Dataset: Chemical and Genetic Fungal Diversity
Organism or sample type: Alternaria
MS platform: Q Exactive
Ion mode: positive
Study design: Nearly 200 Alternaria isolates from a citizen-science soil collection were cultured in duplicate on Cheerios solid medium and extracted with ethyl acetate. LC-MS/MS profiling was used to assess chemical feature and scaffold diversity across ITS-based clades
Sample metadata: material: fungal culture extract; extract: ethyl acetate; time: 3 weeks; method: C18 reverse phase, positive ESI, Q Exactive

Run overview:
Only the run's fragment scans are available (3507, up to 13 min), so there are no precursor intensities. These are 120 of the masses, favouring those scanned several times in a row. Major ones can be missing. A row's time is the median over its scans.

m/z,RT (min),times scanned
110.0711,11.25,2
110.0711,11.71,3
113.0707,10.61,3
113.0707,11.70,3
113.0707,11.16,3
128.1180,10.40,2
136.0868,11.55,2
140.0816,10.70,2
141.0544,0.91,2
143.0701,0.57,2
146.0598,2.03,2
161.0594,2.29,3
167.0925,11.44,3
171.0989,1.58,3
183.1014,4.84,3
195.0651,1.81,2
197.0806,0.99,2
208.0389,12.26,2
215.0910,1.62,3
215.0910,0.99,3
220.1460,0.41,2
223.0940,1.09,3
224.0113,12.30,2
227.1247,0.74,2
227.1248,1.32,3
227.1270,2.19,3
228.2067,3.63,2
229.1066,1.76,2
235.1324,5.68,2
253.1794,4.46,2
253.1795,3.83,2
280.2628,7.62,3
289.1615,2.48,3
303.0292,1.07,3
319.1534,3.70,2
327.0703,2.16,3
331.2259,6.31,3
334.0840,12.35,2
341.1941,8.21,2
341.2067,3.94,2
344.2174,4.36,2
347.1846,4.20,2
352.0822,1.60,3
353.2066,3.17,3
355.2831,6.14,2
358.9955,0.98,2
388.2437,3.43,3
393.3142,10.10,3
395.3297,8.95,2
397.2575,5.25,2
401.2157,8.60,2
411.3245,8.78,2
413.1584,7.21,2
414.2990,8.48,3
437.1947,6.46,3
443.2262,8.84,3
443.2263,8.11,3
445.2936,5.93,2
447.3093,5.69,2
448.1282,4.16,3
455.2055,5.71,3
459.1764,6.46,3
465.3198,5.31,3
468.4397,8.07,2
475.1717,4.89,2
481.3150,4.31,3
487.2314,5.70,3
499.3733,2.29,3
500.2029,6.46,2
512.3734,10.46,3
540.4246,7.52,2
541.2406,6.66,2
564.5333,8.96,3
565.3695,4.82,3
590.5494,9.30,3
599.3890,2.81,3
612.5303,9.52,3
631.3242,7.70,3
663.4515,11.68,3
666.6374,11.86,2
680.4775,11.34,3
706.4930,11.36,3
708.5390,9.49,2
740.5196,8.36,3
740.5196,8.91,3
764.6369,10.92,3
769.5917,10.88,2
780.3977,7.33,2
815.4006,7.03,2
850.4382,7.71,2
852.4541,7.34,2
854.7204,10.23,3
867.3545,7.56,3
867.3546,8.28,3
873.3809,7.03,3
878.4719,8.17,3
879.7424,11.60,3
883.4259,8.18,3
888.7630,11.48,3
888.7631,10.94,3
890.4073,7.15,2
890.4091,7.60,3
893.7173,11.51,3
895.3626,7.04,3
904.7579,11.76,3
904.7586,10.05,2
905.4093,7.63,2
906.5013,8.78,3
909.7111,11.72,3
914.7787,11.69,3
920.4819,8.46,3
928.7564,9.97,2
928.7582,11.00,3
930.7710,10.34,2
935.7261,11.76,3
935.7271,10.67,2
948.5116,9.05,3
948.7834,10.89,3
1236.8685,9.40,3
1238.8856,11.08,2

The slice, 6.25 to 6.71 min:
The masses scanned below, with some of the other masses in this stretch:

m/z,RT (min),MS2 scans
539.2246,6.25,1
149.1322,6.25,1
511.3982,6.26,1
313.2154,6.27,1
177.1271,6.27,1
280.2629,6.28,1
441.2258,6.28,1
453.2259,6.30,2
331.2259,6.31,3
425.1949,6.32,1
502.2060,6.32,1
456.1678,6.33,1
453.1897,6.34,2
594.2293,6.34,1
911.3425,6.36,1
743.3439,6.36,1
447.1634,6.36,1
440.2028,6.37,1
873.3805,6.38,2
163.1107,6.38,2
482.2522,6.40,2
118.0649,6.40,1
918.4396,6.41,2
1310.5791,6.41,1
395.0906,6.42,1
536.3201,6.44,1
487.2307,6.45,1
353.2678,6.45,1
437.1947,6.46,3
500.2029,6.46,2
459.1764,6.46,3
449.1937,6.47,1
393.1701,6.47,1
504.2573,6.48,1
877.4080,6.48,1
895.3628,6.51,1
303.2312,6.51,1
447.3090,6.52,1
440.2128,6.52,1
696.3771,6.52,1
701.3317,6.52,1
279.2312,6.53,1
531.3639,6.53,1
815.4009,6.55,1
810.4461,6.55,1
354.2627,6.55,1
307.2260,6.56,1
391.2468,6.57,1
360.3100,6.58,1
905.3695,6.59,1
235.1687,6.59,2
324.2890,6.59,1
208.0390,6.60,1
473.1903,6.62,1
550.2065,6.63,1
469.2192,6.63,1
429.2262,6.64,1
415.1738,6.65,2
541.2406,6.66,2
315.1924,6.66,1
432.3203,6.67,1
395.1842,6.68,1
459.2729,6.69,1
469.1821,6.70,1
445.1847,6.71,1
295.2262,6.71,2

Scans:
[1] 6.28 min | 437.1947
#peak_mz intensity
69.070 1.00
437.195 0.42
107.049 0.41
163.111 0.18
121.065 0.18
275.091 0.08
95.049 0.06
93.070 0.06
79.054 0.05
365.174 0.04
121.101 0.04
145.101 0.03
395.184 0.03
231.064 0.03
Ion formula probably C26H29O6+. Estimated probability 0.56.
Annotated peaks: 69.070: C5H9+; 79.054: C6H7+; 93.070: C7H9+; 95.049: C6H7O+; 107.049: C7H7O+; 121.065: C8H9O+; 121.101: C9H13+; 163.111: C11H15O+; 275.091: C15H15O5+ loss of C11H14O; 365.174: C23H25O4+ loss of C3H4O2; 437.195: C26H29O6+ (precursor)

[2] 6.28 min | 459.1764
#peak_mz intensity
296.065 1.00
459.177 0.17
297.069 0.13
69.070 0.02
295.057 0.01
Ion C26H28NaO6+, likely [M+Na]+ of C26H28O6; structure open. Estimated probability 0.86.
Annotated peaks: 296.065: C15H13NaO5+•; 459.177: C26H28NaO6+ (precursor)

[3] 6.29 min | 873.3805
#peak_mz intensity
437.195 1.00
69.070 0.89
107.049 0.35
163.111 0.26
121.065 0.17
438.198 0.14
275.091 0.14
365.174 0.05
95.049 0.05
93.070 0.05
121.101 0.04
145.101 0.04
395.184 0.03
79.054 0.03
Comes out with scan 2, and the two masses fit one molecule, C26H28O6, as [M+Na]+ there and [2M+H]+ here. From this scan alone: Possibly a dimer of the ion at 437.195. By mass alone: 163.111 C11H15O+, 121.065 C8H9O+, 107.049 C7H7O+, 69.070 C5H9+. No confident formula. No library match.

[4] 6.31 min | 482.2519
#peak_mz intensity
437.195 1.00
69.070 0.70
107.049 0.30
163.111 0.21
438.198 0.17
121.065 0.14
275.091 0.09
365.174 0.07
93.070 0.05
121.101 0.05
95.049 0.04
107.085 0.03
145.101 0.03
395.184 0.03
Ion formula probably C28H36NO6+. Estimated probability 0.63.
Annotated peaks: 69.070: C5H9+; 93.070: C7H9+; 95.049: C6H7O+; 107.049: C7H7O+; 121.065: C8H9O+; 121.101: C9H13+; 163.111: C11H15O+; 275.091: C15H15O5+; 365.174: C23H25O4+ loss of C5H11NO2; 437.195: C26H29O6+ loss of C2H7N

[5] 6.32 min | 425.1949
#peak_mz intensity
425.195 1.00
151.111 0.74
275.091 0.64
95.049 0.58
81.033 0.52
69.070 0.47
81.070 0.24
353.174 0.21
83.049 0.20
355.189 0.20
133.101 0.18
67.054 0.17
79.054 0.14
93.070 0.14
Composition C25H29O6+; not identified further. Estimated probability 0.97.
Annotated peaks: 67.054: C5H7+; 69.070: C5H9+; 79.054: C6H7+; 81.033: C5H5O+; 81.070: C6H9+; 83.049: C5H7O+; 93.070: C7H9+; 95.049: C6H7O+; 133.101: C10H13+; 151.111: C10H15O+; 275.091: C15H15O5+ loss of C10H14O; 353.174: C22H25O4+ loss of C3H4O2; 355.189: C22H27O4+ loss of C3H2O2; 425.195: C25H29O6+ (precursor)

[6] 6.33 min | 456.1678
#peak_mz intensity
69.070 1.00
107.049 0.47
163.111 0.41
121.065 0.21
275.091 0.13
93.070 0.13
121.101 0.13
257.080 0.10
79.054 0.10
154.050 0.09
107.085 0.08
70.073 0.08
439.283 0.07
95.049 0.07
By mass alone: 163.111 C11H15O+, 154.050 C7H8NO3+, 121.101 C9H13+, 121.065 C8H9O+, 107.085 C8H11+, 107.049 C7H7O+, 95.049 C6H7O+, 93.070 C7H9+, 79.054 C6H7+, 69.070 C5H9+. Formula candidates: C21H30NO8S+, score 0.31. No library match.

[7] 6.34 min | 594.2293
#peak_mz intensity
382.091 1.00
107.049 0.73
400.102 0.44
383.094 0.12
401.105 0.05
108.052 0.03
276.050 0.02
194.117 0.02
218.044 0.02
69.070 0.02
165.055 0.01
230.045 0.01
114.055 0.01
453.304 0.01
By mass alone: 107.049 C7H7O+. No confident formula. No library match.

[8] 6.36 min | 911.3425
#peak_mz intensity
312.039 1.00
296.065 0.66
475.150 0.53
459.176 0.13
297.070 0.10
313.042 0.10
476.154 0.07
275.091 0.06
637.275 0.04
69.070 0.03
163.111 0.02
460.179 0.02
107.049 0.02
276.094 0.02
Ion formula probably C48H56NaO16+. Another ion of the same compound would help confirm this. Estimated probability 0.60.
Annotated peaks: 275.091: C15H15O5+; 296.065: C15H13NaO5+•; 459.176: C26H28NaO6+; 475.150: C29H24NaO5+

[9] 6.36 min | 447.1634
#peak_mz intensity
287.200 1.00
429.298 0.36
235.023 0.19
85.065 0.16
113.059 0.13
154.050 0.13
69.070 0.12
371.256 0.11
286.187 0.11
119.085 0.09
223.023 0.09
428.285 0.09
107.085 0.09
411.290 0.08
Ion formula probably C23H27O9+. A better scan would help confirm this.

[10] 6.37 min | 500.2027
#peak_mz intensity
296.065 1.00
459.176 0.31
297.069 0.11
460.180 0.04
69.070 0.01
Ion C28H31NNaO6+, likely [M+Na]+ of C28H31NO6; structure open. Another ion of the same compound would help confirm this. Estimated probability 0.83.
Annotated peaks: 296.065: C15H13NaO5+•; 459.176: C26H28NaO6+ loss of C2H3N

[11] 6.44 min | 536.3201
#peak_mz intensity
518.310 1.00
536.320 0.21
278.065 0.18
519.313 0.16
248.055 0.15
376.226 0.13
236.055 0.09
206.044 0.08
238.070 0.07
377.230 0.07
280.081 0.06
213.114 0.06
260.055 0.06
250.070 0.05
Ion formula probably C29H46NO8+. Estimated probability 0.83.
Annotated peaks: 206.044: C10H8NO4+; 236.055: C11H10NO5+; 238.070: C11H12NO5+; 248.055: C12H10NO5+; 250.070: C12H12NO5+; 260.055: C13H10NO5+; 278.065: C13H12NO6+; 280.081: C13H14NO6+; 518.310: C29H44NO7+ loss of H2O; 536.320: C29H46NO8+ (precursor)

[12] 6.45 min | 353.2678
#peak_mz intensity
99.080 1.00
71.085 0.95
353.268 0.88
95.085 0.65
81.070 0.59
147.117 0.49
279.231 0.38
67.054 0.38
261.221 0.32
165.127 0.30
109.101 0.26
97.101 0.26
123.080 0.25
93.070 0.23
Composition C21H37O4+; not identified further. Estimated probability 1.00.
Annotated peaks: 67.054: C5H7+; 71.085: C5H11+; 81.070: C6H9+; 93.070: C7H9+; 95.085: C7H11+; 97.101: C7H13+; 99.080: C6H11O+; 109.101: C8H13+; 123.080: C8H11O+; 147.117: C11H15+; 165.127: C11H17O+ loss of C10H20O3; 261.221: C18H29O+ loss of C3H8O3; 279.231: C18H31O2+ loss of C3H6O2; 353.268: C21H37O4+ (precursor)

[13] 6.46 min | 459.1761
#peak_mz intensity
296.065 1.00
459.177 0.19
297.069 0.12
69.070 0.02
Ion C26H28NaO6+, likely [M+Na]+ of C26H28O6; structure open. Estimated probability 0.86.
Annotated peaks: 296.065: C15H13NaO5+•; 459.177: C26H28NaO6+ (precursor)

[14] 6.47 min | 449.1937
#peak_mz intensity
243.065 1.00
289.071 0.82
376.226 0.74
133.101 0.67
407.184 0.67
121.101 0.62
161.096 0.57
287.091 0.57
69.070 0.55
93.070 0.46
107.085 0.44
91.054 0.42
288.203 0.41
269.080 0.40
Mass differences fit C2H2O to 407.184. By mass alone: 133.101 C10H13+, 121.101 C9H13+, 107.085 C8H11+, 93.070 C7H9+, 91.054 C7H7+, 69.070 C5H9+. Often a marker: 91.054 (benzyl or tropylium); isomers are possible. No confident formula. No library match.

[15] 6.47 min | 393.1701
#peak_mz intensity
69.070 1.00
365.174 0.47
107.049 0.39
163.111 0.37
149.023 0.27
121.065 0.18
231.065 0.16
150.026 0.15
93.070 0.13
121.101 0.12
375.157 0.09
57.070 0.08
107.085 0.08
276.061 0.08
Composition C24H25O5+; not identified further. Estimated probability 0.99.
Annotated peaks: 57.070: C4H9+; 69.070: C5H9+; 93.070: C7H9+; 107.049: C7H7O+; 107.085: C8H11+; 121.065: C8H9O+; 121.101: C9H13+; 149.023: C8H5O3+; 163.111: C11H15O+; 231.065: C13H11O4+ loss of C11H14O; 365.174: C23H25O4+ loss of CO; 375.157: C24H23O4+ loss of H2O

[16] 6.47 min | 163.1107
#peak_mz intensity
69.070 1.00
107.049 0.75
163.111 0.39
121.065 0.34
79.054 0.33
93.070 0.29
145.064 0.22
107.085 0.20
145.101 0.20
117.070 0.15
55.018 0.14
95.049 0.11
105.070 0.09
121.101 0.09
Composition C11H15O+; not identified further. Estimated probability 0.99.
Annotated peaks: 55.018: C3H3O+ loss of C8H12; 69.070: C5H9+ loss of C6H6O; 79.054: C6H7+ loss of C5H8O; 93.070: C7H9+ loss of C4H6O; 95.049: C6H7O+ loss of C5H8; 105.070: C8H9+ loss of C3H6O; 107.049: C7H7O+ loss of C4H8; 107.085: C8H11+ loss of C3H4O; 117.070: C9H9+ loss of C2H6O; 121.065: C8H9O+ loss of C3H6; 121.101: C9H13+ loss of C2H2O; 145.101: C11H13+ loss of H2O; 163.111: C11H15O+ (precursor)

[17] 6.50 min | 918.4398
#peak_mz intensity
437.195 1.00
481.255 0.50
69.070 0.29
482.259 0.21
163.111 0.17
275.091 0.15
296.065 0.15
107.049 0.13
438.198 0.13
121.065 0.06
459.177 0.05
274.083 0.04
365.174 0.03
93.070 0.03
By mass alone: 163.111 C11H15O+, 121.065 C8H9O+, 107.049 C7H7O+, 69.070 C5H9+. No confident formula. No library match.

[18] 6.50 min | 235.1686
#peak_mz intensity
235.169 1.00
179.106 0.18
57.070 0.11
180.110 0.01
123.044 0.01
Likely 3,5-Ditert-butyl-4-hydroxybenzaldehyde, CC(C)(C)c1cc(C=O)cc(C(C)(C)C)c1O (C15H22O2, [M+H]+). Estimated probability 0.88.
Possible structures for C15H22O2 [M+H]+ (probability): 3,5-Ditert-butyl-4-hydroxybenzaldehyde, CC(C)(C)c1cc(C=O)cc(C(C)(C)C)c1O: 0.88; 3,5-Di-tert-butylsalicylaldehyde, CC(C)(C)c1cc(C=O)c(O)c(C(C)(C)C)c1: 0.06; something else: 0.06
Annotated peaks: 57.070: C4H9+ from *C(C)(C)C; 179.106: C11H15O2+ from *c1cc(C=O)cc(C(C)(C)C)c1O; 235.169: C15H23O2+ (precursor)

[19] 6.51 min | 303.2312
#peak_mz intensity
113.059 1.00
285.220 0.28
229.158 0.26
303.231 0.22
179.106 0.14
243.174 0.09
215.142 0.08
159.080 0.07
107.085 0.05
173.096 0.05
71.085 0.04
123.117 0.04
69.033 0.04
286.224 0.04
Composition C20H31O2+; not identified further. Estimated probability 1.00.
Annotated peaks: 71.085: C5H11+; 107.085: C8H11+ loss of C12H20O2; 113.059: C6H9O2+ loss of C14H22; 123.117: C9H15+ loss of C11H16O2; 159.080: C11H11O+ loss of C9H20O; 173.096: C12H13O+ loss of C8H18O; 179.106: C11H15O2+ loss of C9H16; 215.142: C15H19O+ loss of C5H12O; 229.158: C16H21O+ loss of C4H10O; 243.174: C17H23O+ loss of C3H8O; 285.220: C20H29O+ loss of H2O; 303.231: C20H31O2+ (precursor)

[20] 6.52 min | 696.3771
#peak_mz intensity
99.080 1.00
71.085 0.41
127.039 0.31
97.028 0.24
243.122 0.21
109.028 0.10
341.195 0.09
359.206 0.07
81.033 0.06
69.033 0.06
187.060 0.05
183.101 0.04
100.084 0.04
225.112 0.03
Ion C32H58NO15+, likely [M+NH4]+ of C32H54O15; structure open. Estimated probability 0.83.
Annotated peaks: 69.033: C4H5O+; 71.085: C5H11+; 81.033: C5H5O+; 97.028: C5H5O2+; 99.080: C6H11O+; 109.028: C6H5O2+; 127.039: C6H7O3+; 183.101: C10H15O3+; 187.060: C8H11O5+; 243.122: C12H19O5+; 341.195: C18H29O6+; 359.206: C18H31O7+

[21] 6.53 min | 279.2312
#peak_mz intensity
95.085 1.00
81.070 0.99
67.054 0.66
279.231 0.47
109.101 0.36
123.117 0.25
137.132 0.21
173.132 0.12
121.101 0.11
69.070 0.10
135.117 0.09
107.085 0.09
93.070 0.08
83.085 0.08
Composition C18H31O2+; not identified further. Estimated probability 1.00.
Annotated peaks: 67.054: C5H7+; 69.070: C5H9+; 81.070: C6H9+ loss of C12H22O2; 83.085: C6H11+ loss of C12H20O2; 93.070: C7H9+ loss of C11H22O2; 95.085: C7H11+ loss of C11H20O2; 107.085: C8H11+ loss of C10H20O2; 109.101: C8H13+ loss of C10H18O2; 121.101: C9H13+ loss of C9H18O2; 123.117: C9H15+ loss of C9H16O2; 135.117: C10H15+ loss of C8H16O2; 137.132: C10H17+ loss of C8H14O2; 279.231: C18H31O2+ (precursor)

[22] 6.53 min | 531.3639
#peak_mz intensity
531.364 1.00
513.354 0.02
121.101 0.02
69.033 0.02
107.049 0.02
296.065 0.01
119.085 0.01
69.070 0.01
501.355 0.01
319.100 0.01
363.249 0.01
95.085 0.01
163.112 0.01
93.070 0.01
Ion C30H52NaO6+, likely [M+Na]+ of C30H52O6; structure open. Estimated probability 0.94.
Annotated peaks: 69.033: C4H5O+; 69.070: C5H9+; 93.070: C7H9+; 95.085: C7H11+; 107.049: C7H7O+; 119.085: C9H11+; 121.101: C9H13+; 163.112: C11H15O+; 363.249: C20H36NaO4+ loss of C10H16O2; 501.355: C29H50NaO5+ loss of CH2O; 513.354: C30H50NaO5+ loss of H2O; 531.364: C30H52NaO6+ (precursor)

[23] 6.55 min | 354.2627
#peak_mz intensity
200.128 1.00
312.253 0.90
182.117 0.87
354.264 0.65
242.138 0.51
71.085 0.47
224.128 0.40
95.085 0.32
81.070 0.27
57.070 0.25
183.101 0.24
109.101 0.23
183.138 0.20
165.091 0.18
Composition C20H36NO4+; not identified further. Estimated probability 1.00.
Annotated peaks: 57.070: C4H9+; 71.085: C5H11+; 81.070: C6H9+; 95.085: C7H11+; 109.101: C8H13+; 165.091: C10H13O2+ loss of C10H23NO2; 182.117: C10H16NO2+ loss of C10H20O2; 183.101: C10H15O3+ loss of C10H21NO; 183.138: C11H19O2+ loss of C9H17NO2; 200.128: C10H18NO3+ loss of C10H18O; 224.128: C12H18NO3+ loss of C8H18O; 242.138: C12H20NO4+ loss of C8H16; 312.253: C18H34NO3+ loss of C2H2O; 354.264: C20H36NO4+ (precursor)

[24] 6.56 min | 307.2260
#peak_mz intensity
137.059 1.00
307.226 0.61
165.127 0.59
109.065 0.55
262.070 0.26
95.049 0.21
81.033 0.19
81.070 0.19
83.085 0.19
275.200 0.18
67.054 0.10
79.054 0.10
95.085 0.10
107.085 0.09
Composition C19H31O3+; not identified further. Estimated probability 1.00.
Annotated peaks: 67.054: C5H7+; 79.054: C6H7+; 81.033: C5H5O+; 81.070: C6H9+; 83.085: C6H11+; 95.049: C6H7O+; 95.085: C7H11+; 107.085: C8H11+; 109.065: C7H9O+ loss of C12H22O2; 137.059: C8H9O2+ loss of C11H22O; 165.127: C11H17O+ loss of C8H14O2; 275.200: C18H27O2+ loss of CH4O; 307.226: C19H31O3+ (precursor)

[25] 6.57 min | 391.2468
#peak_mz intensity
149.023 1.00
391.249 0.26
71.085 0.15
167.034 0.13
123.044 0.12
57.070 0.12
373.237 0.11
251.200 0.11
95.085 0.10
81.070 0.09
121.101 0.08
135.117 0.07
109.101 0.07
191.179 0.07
Composition C23H35O5+; not identified further. Estimated probability 1.00.
Annotated peaks: 57.070: C4H9+; 71.085: C5H11+; 81.070: C6H9+; 95.085: C7H11+; 109.101: C8H13+; 121.101: C9H13+; 123.044: C7H7O2+; 135.117: C10H15+; 149.023: C8H5O3+; 167.034: C8H7O4+; 191.179: C14H23+; 251.200: C16H27O2+ loss of C7H8O3; 373.237: C23H33O4+ loss of H2O; 391.249: C23H35O5+ (precursor)

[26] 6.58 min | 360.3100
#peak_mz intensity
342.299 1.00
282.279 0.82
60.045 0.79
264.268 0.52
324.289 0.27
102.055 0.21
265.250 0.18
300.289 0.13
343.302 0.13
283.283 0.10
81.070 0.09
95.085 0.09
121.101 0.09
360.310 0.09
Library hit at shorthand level: Cer 20:0;O3 | C20H41NO4 | [M+H]+. Sum composition; the individual chains are not resolved.
Annotated peaks: 60.045: C2H6NO+; 81.070: C6H9+; 95.085: C7H11+; 102.055: C4H8NO2+; 121.101: C9H13+; 264.268: C18H34N+; 282.279: C18H36NO+ loss of C2H6O3; 300.289: C18H38NO2+ loss of C2H4O2; 324.289: C20H38NO2+ loss of 2 H2O; 342.299: C20H40NO3+ loss of H2O; 360.310: C20H42NO4+ (precursor)

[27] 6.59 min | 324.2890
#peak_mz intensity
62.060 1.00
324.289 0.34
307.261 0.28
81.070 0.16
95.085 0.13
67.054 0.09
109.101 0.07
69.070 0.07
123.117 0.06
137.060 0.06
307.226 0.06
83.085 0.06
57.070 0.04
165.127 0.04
Composition C20H38NO2+; not identified further. Estimated probability 1.00. Likely class: Organonitrogen compounds.
Annotated peaks: 57.070: C4H9+; 62.060: C2H8NO+; 67.054: C5H7+; 69.070: C5H9+; 81.070: C6H9+; 83.085: C6H11+; 95.085: C7H11+; 109.101: C8H13+; 123.117: C9H15+; 137.060: C8H9O2+; 324.289: C20H38NO2+ (precursor)

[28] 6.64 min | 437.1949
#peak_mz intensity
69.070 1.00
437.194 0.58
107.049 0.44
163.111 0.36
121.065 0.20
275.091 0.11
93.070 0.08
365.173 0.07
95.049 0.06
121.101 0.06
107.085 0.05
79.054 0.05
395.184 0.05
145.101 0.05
This mass peaks at the same time as that of scan 2, and together they fit one molecule, C26H28O6, as [M+Na]+ there and [M+H]+ here. That would make the ion C26H29O6+.
Annotated peaks: 69.070: C5H9+; 79.054: C6H7+; 93.070: C7H9+; 95.049: C6H7O+; 107.049: C7H7O+; 107.085: C8H11+; 121.065: C8H9O+; 121.101: C9H13+; 145.101: C11H13+; 163.111: C11H15O+; 275.091: C15H15O5+ loss of C11H14O; 365.173: C23H25O4+ loss of C3H4O2; 395.184: C24H27O5+ loss of C2H2O; 437.194: C26H29O6+ (precursor)

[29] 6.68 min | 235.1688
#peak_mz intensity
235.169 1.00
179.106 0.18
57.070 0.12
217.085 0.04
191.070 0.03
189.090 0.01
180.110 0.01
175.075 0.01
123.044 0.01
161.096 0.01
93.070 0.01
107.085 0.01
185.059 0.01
Ion C15H23O2+, likely [M+H]+ of C15H22O2; structure open. Estimated probability 0.95.
Possible structures for C15H22O2 [M+H]+ (probability): 3,5-Ditert-butyl-4-hydroxybenzaldehyde, CC(C)(C)c1cc(C=O)cc(C(C)(C)C)c1O: 0.38; 3,5-Di-tert-butylsalicylaldehyde, CC(C)(C)c1cc(C=O)c(O)c(C(C)(C)C)c1: 0.19; 3,5-Di-tert-butylbenzoic acid, CC(C)(C)c1cc(C(=O)O)cc(C(C)(C)C)c1: 0.04; something else: 0.39
Annotated peaks: 57.070: C4H9+ loss of C11H14O2; 123.044: C7H7O2+ loss of C8H16; 179.106: C11H15O2+ loss of C4H8; 235.169: C15H23O2+ (precursor)

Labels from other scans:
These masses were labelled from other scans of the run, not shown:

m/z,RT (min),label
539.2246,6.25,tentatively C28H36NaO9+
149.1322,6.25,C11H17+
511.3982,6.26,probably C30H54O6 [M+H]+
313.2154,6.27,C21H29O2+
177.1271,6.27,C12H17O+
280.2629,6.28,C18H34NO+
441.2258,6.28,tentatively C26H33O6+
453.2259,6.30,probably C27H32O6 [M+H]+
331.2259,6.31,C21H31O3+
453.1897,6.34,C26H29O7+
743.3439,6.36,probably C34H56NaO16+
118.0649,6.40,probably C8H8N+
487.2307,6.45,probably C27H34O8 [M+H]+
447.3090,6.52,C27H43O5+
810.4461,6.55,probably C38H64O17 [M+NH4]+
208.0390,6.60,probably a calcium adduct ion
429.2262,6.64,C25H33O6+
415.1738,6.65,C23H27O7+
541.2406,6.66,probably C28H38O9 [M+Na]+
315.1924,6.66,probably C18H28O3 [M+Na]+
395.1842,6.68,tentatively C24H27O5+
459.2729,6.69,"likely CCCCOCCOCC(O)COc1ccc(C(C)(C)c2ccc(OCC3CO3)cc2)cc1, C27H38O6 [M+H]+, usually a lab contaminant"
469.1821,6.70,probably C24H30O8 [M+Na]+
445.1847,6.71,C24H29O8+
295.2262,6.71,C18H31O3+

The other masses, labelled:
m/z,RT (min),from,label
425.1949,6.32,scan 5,C25H29O6+
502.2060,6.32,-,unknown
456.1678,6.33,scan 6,unknown
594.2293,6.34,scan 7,unknown
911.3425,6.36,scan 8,tentatively C48H56NaO16+
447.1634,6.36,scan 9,tentatively C23H27O9+
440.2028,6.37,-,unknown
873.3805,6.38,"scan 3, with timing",probably [2M+H]+ of the molecule that gives 459.1764 (C26H28O6)
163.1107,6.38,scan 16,C11H15O+
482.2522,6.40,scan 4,tentatively C28H36NO6+
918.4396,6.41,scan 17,unknown
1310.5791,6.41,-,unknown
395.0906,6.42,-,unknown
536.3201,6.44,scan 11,tentatively C29H46NO8+
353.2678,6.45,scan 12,C21H37O4+
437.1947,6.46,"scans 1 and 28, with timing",probably [M+H]+ of the molecule that gives 459.1764 (C26H28O6)
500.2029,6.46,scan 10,probably C28H31NO6 [M+Na]+
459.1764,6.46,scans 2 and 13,probably C26H28O6 [M+Na]+
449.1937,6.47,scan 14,unknown
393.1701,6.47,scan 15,C24H25O5+
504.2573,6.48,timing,probably [M+NH4]+ of the molecule that gives 487.2307 (C27H34O8)
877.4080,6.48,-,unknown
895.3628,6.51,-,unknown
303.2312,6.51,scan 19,C20H31O2+
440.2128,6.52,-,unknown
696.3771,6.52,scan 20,probably C32H54O15 [M+NH4]+
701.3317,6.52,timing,probably [M+Na]+ of the molecule that gives 696.3771 (C32H54O15)
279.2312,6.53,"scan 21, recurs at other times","C18H31O2+ (perhaps background, or a peak's tail)"
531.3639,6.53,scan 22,probably C30H52O6 [M+Na]+
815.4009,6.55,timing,probably [M+Na]+ of the molecule that gives 810.4461 (C38H64O17)
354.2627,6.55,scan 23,C20H36NO4+
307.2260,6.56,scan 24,C19H31O3+
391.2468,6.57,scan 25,C23H35O5+
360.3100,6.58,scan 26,"putatively Cer 20:0;O3, C20H41NO4 [M+H]+"
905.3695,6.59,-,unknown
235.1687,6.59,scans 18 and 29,"likely 3,5-Ditert-butyl-4-hydroxybenzaldehyde, C15H22O2 [M+H]+, usually a lab contaminant"
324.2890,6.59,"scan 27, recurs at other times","C20H38NO2+ (perhaps background, or a peak's tail)"
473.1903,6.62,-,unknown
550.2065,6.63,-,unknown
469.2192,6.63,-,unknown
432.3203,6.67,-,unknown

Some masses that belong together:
- At 6.45 min, 2 masses probably come from one molecule, C27H34O8: 487.2307 [M+H]+ and 504.2573 [M+NH4]+.
- At 6.46 min, 3 masses probably come from one molecule, C26H28O6: 459.1764 [M+Na]+, 437.1947 [M+H]+ and 873.3805 [2M+H]+.
- At 6.52 min, 2 masses probably come from one molecule, C32H54O15: 696.3771 [M+NH4]+ and 701.3317 [M+Na]+.
- At 6.55 min, 2 masses probably come from one molecule, C38H64O17: 810.4461 [M+NH4]+ and 815.4009 [M+Na]+.